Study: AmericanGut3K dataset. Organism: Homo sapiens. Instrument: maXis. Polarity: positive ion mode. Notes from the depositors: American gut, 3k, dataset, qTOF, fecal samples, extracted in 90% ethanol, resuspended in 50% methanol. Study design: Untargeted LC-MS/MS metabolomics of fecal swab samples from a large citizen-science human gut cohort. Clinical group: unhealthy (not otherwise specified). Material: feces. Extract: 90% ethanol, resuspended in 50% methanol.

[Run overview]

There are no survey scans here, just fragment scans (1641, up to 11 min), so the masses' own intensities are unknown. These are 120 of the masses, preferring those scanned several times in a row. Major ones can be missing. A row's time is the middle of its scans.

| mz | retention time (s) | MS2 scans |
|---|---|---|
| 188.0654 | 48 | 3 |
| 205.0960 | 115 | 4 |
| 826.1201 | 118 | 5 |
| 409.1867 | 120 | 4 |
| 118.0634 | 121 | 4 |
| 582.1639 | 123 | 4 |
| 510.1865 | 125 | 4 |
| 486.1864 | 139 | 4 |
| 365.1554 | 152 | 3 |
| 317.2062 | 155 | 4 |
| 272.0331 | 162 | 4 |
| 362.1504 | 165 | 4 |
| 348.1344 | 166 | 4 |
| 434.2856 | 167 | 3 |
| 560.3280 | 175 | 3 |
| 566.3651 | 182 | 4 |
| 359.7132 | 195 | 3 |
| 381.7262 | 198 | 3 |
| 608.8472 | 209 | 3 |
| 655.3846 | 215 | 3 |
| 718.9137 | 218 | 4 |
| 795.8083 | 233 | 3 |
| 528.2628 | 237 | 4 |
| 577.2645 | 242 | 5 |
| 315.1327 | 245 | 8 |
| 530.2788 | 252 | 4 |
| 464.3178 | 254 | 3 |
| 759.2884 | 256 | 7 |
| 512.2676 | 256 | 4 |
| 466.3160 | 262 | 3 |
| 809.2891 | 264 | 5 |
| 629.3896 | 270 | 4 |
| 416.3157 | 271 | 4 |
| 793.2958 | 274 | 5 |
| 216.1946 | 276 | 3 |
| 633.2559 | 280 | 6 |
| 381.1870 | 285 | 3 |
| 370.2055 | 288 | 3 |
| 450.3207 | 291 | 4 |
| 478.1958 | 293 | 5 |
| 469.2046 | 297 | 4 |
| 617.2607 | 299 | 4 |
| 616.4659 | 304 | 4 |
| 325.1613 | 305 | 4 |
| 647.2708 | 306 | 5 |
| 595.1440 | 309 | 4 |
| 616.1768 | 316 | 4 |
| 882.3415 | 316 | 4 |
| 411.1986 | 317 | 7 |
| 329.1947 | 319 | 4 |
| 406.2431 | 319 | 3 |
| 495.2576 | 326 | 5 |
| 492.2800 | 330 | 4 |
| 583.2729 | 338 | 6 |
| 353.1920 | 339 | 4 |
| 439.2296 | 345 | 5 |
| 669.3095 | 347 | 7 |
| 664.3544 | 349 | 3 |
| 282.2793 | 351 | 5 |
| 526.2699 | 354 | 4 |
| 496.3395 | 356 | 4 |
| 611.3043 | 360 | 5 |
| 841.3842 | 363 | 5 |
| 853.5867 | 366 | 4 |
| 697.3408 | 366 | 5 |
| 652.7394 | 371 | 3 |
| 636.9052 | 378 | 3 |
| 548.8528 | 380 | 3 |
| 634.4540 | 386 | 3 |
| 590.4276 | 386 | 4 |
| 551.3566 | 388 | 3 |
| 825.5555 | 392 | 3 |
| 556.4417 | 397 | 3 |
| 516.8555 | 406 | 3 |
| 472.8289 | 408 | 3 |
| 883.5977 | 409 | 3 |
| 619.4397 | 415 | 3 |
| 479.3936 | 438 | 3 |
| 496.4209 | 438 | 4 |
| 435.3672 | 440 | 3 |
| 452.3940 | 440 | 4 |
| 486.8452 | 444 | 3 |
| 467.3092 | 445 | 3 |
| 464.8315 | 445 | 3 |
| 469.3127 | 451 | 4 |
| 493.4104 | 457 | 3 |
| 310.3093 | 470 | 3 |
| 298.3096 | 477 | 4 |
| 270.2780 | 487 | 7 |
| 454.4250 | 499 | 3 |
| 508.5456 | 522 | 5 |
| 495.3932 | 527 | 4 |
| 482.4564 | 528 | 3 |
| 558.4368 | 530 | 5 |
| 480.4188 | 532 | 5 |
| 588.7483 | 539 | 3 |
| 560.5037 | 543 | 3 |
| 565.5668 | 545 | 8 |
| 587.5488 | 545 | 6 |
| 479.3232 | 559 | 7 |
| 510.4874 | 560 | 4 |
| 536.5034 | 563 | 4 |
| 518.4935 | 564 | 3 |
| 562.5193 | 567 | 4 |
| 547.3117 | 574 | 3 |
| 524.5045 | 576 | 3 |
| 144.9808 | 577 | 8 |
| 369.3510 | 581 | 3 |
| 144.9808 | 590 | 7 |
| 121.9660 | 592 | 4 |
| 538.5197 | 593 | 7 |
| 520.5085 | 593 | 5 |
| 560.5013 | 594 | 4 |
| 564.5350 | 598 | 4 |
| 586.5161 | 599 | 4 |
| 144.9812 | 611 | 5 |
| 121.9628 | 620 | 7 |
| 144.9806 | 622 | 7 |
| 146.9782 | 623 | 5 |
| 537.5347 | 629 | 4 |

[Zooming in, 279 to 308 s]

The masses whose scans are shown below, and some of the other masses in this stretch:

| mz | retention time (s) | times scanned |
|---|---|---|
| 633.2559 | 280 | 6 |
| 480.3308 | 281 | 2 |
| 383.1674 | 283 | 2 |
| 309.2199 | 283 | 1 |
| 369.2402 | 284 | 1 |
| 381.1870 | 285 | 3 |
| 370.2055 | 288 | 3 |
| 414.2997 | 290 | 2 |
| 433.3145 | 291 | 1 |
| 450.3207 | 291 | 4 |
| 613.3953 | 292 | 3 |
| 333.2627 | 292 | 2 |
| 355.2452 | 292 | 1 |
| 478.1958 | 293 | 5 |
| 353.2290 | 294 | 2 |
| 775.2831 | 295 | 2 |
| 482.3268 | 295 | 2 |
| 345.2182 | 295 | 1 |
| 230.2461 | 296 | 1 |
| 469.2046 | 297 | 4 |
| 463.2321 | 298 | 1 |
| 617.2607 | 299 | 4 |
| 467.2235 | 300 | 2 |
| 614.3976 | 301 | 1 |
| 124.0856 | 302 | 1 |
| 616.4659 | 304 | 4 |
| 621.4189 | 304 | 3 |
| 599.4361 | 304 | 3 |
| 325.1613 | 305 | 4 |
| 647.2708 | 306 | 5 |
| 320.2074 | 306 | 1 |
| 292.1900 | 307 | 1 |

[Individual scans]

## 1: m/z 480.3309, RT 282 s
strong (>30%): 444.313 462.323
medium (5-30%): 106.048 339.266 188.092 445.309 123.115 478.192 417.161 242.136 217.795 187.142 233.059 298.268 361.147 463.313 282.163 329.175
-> Tentative composition C27H46NO6+. Class: Steroids and steroid derivatives.
Assigned peaks:
106.048 C3H8NO3+
123.115 C9H15+
188.092 C8H14NO4+
242.136 C12H20NO4+
339.266 C24H35O+
444.313 C27H42NO4+ (2 H2O lost)

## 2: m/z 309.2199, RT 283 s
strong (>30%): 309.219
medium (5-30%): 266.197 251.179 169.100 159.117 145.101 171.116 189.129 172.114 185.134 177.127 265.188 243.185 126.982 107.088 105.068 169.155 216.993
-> Tentative composition C20H30NaO+. Another ion of the same compound would help confirm this.

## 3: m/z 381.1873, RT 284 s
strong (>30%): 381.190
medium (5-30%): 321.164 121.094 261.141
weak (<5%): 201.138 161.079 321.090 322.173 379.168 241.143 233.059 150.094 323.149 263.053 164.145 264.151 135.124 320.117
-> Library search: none. No confident formula. Losses from the precursor: C2H4O2 to 321.164.

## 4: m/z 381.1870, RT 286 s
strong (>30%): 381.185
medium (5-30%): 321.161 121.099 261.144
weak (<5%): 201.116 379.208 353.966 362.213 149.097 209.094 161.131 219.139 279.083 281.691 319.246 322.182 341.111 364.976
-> Ion formula C18H30NaO7+; adduct and structure open. This scan alone may not settle the call.

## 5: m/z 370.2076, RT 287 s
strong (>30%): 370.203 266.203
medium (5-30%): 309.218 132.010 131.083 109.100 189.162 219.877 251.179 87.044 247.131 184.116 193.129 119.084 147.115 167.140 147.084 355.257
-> Likely formula C19H31NO4S ([M+H]+, ion C19H32NO4S+). This scan alone may not settle the call.
Assigned peaks:
87.044 C4H7O2+
109.100 C8H13+
119.084 C9H11+
131.083 C10H11+
132.010 C4H6NO2S+
147.084 C7H15OS+
147.115 C11H15+
189.162 C14H21+
247.131 C15H19O3+
251.179 C16H27S+
370.203 C19H32NO4S+ precursor

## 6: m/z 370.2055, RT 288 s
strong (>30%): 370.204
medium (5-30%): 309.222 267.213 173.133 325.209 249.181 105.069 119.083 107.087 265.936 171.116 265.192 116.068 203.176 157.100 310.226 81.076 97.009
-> Likely formula C19H31NO4S ([M+H]+, ion C19H32NO4S+). This scan alone may not settle the call.
Assigned peaks:
97.009 C5H5S+
105.069 C8H9+
119.083 C9H11+
157.100 C12H13+
171.116 C13H15+
173.133 C10H21S+
203.176 C15H23+
249.181 C16H25O2+
267.213 C17H31S+
370.204 C19H32NO4S+ precursor

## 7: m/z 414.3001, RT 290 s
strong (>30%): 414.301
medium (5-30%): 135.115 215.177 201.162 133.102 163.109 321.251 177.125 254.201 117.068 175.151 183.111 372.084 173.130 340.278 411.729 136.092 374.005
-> Ion formula C26H40NO3+; adduct and structure open. This scan alone may not settle the call.

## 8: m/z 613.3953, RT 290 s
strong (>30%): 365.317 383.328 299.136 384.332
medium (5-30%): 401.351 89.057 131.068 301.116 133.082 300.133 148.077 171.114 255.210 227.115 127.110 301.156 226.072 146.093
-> Ion formula C33H57O10+; adduct and structure open. This scan alone may not settle the call.

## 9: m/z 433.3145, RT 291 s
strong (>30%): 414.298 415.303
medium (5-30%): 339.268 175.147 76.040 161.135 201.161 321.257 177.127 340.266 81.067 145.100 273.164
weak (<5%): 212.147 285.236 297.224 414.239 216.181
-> Ion formula C23H45O7+; adduct and structure open. Possibly formed in the source.
Assigned peaks:
145.100 C11H13+
175.147 C13H19+
177.127 C12H17O+
201.161 C15H21+

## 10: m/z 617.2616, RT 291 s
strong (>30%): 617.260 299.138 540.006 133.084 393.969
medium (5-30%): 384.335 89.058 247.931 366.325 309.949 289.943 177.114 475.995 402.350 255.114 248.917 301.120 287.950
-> Tentative composition C33H37N4O8+. This scan alone may not settle the call. Much of the strong signal is not assigned to this ion.

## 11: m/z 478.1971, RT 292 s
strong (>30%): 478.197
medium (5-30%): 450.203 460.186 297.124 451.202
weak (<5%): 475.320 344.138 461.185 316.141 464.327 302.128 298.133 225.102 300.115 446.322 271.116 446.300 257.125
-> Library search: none. Ranked ion formulas (unconfirmed): C26H28N3O6+, score 0.18. Losses from the precursor: H2O to 460.186, CO to 450.203, C6H10O5 to 316.141, C6H12O6 to 298.133.

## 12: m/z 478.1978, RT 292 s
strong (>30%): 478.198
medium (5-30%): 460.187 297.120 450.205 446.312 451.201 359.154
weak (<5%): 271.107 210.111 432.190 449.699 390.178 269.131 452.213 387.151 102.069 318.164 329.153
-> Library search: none. Ranked ion formulas (unconfirmed): C23H32N3O6S+, score 0.10. Losses from the precursor: H2O to 460.187, CH2O2 to 432.190.

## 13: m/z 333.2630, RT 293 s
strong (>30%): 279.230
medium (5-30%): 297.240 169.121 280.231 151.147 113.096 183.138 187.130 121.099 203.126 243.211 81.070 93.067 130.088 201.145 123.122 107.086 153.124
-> Ion formula C18H37O5+; adduct and structure open. This scan alone may not settle the call.
Assigned peaks:
81.070 C6H9+
107.086 C8H11+
113.096 C7H13O+
121.099 C9H13+
151.147 C11H19+
169.121 C10H17O2+
183.138 C11H19O2+
187.130 C10H19O3+
203.126 C10H19O4+
243.211 C18H27+
279.230 C18H31O2+ (3 H2O lost)
297.240 C18H33O3+ (2 H2O lost)

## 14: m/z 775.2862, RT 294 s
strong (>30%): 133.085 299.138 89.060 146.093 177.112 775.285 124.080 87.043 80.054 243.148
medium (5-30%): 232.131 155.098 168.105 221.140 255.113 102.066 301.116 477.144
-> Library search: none. No confident formula. Fragments with one fitting formula: 89.060 C4H9O2+, 87.043 C4H7O2+. Commonly read as 89.060 (polyethylene glycol unit), though other structures fit.

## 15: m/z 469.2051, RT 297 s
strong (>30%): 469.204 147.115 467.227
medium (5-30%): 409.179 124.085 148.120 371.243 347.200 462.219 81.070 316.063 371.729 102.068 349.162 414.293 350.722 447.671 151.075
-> Tentative composition C21H34NaO10+. This scan alone may not settle the call.

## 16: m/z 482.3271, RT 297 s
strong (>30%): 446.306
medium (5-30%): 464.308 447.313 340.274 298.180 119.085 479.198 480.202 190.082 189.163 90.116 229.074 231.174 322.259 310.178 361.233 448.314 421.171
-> Tentative composition C27H48NO4S+. The call may need more than this one scan.
Structure candidates for C27H47NO4S [M+H]+, most likely first:
CSCCNC(=O)CCC(C)C1CCC2C3C(O)C(O)C4CC(O)CCC4(C)C3CCC12C 0.31
CSCCNC(=O)CCC(C)C1CCC2C3C(O)CC4CC(O)CCC4(C)C3CC(O)C12C 0.11
not listed 0.58
Assigned peaks:
119.085 C9H11+
189.163 C14H21+
298.180 C16H28NO2S+
361.233 C22H33O4+
446.306 C27H44NO2S+ (2 H2O lost)

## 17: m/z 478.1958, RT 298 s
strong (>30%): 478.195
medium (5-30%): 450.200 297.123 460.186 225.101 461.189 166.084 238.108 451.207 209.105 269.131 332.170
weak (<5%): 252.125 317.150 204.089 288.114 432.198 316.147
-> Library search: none. Ranked ion formulas (unconfirmed): C24H33NO7P+, score 0.63; C26H28N3O6+, score 0.24. If right, neutral C24H32NO7P, [M+H]+. Under C24H33NO7P+: fragment formulas: 460.186 C24H31NO6P+, 450.200 C23H33NO6P+, 269.131 C21H17+, 238.108 C12H16NO4+, 166.084 C9H12NO2+. Losses from the precursor: H2O to 460.186, CO to 450.200.

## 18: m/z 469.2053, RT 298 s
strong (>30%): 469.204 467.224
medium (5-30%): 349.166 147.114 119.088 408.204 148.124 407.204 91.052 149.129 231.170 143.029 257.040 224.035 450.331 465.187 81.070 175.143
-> Tentative composition C21H34NaO10+. This scan alone may not settle the call.

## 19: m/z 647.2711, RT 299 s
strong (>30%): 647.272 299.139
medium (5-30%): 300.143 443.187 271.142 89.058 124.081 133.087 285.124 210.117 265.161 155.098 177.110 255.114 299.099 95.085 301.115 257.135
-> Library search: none. No confident formula. Fragments with one fitting formula: 95.085 C7H11+, 89.058 C4H9O2+. Commonly read as 89.058 (polyethylene glycol unit), though other structures fit.

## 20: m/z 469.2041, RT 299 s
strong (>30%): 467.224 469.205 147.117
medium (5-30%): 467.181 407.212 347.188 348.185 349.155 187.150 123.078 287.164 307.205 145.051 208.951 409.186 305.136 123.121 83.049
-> Tentative composition C21H34NaO10+. This scan alone may not settle the call. Much of the strong signal is not assigned to this ion.

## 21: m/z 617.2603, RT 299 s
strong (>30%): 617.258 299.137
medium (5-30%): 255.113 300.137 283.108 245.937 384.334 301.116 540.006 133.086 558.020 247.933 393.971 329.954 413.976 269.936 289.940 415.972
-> Likely formula C33H36N4O8 ([M+H]+, ion C33H37N4O8+).

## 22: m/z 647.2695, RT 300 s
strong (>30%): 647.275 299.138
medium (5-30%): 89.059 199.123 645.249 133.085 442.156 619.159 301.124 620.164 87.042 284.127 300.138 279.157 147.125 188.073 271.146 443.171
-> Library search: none. No confident formula. Fragments with one fitting formula: 89.059 C4H9O2+, 87.042 C4H7O2+. Commonly read as 89.059 (polyethylene glycol unit), though other structures fit.

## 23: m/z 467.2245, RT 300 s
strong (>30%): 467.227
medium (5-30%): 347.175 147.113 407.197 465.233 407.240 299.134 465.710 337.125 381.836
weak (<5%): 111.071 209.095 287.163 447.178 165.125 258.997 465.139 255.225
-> Tentative composition C22H36NaO9+. This scan alone may not settle the call.

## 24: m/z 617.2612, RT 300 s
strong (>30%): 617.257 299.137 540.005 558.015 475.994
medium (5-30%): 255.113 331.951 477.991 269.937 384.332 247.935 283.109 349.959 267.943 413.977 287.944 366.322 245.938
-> Tentative composition C33H37N4O8+. This scan alone may not settle the call. Much of the strong signal is not assigned to this ion.

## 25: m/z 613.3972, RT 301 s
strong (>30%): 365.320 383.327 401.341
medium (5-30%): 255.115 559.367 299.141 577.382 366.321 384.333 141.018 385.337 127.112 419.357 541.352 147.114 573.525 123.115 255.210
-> Tentative composition C33H57O10+. This scan alone may not settle the call.

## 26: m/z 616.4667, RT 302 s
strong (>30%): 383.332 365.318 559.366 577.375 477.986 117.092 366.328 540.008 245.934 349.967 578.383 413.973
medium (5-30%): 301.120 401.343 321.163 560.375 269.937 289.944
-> Tentative composition C30H66NO11+. This scan alone may not settle the call. Much of the strong signal is not assigned to this ion.

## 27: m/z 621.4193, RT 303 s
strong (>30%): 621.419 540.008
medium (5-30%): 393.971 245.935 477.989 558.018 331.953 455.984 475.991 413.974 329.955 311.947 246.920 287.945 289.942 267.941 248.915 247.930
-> Tentative composition C30H62NaO11+. Another ion of the same compound would help confirm this. Much of the strong signal is not assigned to this ion.

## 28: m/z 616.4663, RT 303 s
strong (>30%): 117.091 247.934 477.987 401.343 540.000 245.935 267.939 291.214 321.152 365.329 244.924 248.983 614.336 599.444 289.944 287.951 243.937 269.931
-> Tentative composition C30H66NO11+. This scan alone may not settle the call. Much of the strong signal is not assigned to this ion.

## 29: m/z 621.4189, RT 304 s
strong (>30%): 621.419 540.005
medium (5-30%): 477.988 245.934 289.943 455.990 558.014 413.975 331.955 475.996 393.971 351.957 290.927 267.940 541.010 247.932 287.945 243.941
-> Tentative composition C30H62NaO11+. Another ion of the same compound would help confirm this. Much of the strong signal is not assigned to this ion.

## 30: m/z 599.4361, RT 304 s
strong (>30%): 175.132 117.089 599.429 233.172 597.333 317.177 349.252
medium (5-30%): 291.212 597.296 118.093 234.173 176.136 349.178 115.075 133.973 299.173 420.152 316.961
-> [M+H]+ of C30H62O11; best candidate, uncertain: PPG (10), CC(O)COC(C)COC(C)COC(C)COC(C)COC(C)COC(C)COC(C)COC(C)COC(C)CO.
Structure candidates for C30H62O11 [M+H]+, most likely first:
PPG (10), CC(O)COC(C)COC(C)COC(C)COC(C)COC(C)COC(C)COC(C)COC(C)COC(C)CO 0.52
CC(O)COC(C)COC(C)COC(C)COC(C)COCC(C)OCC(C)OCC(C)OCC(C)OCC(C)O 0.20
not listed 0.28
Assigned peaks:
115.075 C6H11O2+
117.089 C6H13O2+
175.132 C9H19O3+
233.172 C12H25O4+
349.252 C18H37O6+
599.429 C30H63O11+ precursor

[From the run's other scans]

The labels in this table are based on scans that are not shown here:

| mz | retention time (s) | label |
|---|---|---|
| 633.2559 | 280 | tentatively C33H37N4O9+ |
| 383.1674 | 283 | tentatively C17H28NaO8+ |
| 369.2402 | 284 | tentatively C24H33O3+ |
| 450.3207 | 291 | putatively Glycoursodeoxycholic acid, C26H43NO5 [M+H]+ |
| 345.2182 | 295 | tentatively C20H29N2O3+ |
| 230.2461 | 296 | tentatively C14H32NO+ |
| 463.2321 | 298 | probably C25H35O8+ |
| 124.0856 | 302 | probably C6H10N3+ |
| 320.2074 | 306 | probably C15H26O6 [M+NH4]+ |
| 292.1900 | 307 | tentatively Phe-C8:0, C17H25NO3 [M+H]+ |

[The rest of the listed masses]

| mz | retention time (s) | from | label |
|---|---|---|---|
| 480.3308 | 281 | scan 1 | tentatively C27H46NO6+ |
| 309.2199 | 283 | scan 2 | tentatively C20H30NaO+ |
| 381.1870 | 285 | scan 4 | probably C18H30NaO7+ |
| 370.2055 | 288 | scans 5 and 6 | probably C19H31NO4S [M+H]+ |
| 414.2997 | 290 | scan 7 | probably C26H40NO3+ |
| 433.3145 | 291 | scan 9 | probably C23H45O7+ |
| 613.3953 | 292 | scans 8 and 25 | probably C33H57O10+ |
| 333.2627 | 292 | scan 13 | probably C18H37O5+ |
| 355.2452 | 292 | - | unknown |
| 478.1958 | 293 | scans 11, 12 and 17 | unknown |
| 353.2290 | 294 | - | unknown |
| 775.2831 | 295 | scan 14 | unknown |
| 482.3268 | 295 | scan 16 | tentatively C27H48NO4S+ |
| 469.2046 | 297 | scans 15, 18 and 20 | tentatively C21H34NaO10+ |
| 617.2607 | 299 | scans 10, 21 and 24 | probably C33H36N4O8 [M+H]+ |
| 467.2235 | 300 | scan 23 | tentatively C22H36NaO9+ |
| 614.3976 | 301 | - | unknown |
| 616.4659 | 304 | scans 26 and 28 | tentatively C30H66NO11+ (the spectrum may be mixed) |
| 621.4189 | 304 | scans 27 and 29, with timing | probably [M+Na]+ of the molecule that gives 599.4361 (tentatively PPG (10)), usually a lab contaminant |
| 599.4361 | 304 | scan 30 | tentatively PPG (10), C30H62O11 [M+H]+, usually a lab contaminant |
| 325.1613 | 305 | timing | probably [M+Na]+ of the molecule that gives 320.2074 (C15H26O6) |
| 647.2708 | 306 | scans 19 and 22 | unknown |

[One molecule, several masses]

- At 304 s, 2 masses probably come from one molecule, tentatively PPG (10) (C30H62O11), usually a lab contaminant: 599.4361 [M+H]+ and 621.4189 [M+Na]+.
- At 306 s, 2 masses probably come from one molecule, C15H26O6: 320.2074 [M+NH4]+ and 325.1613 [M+Na]+.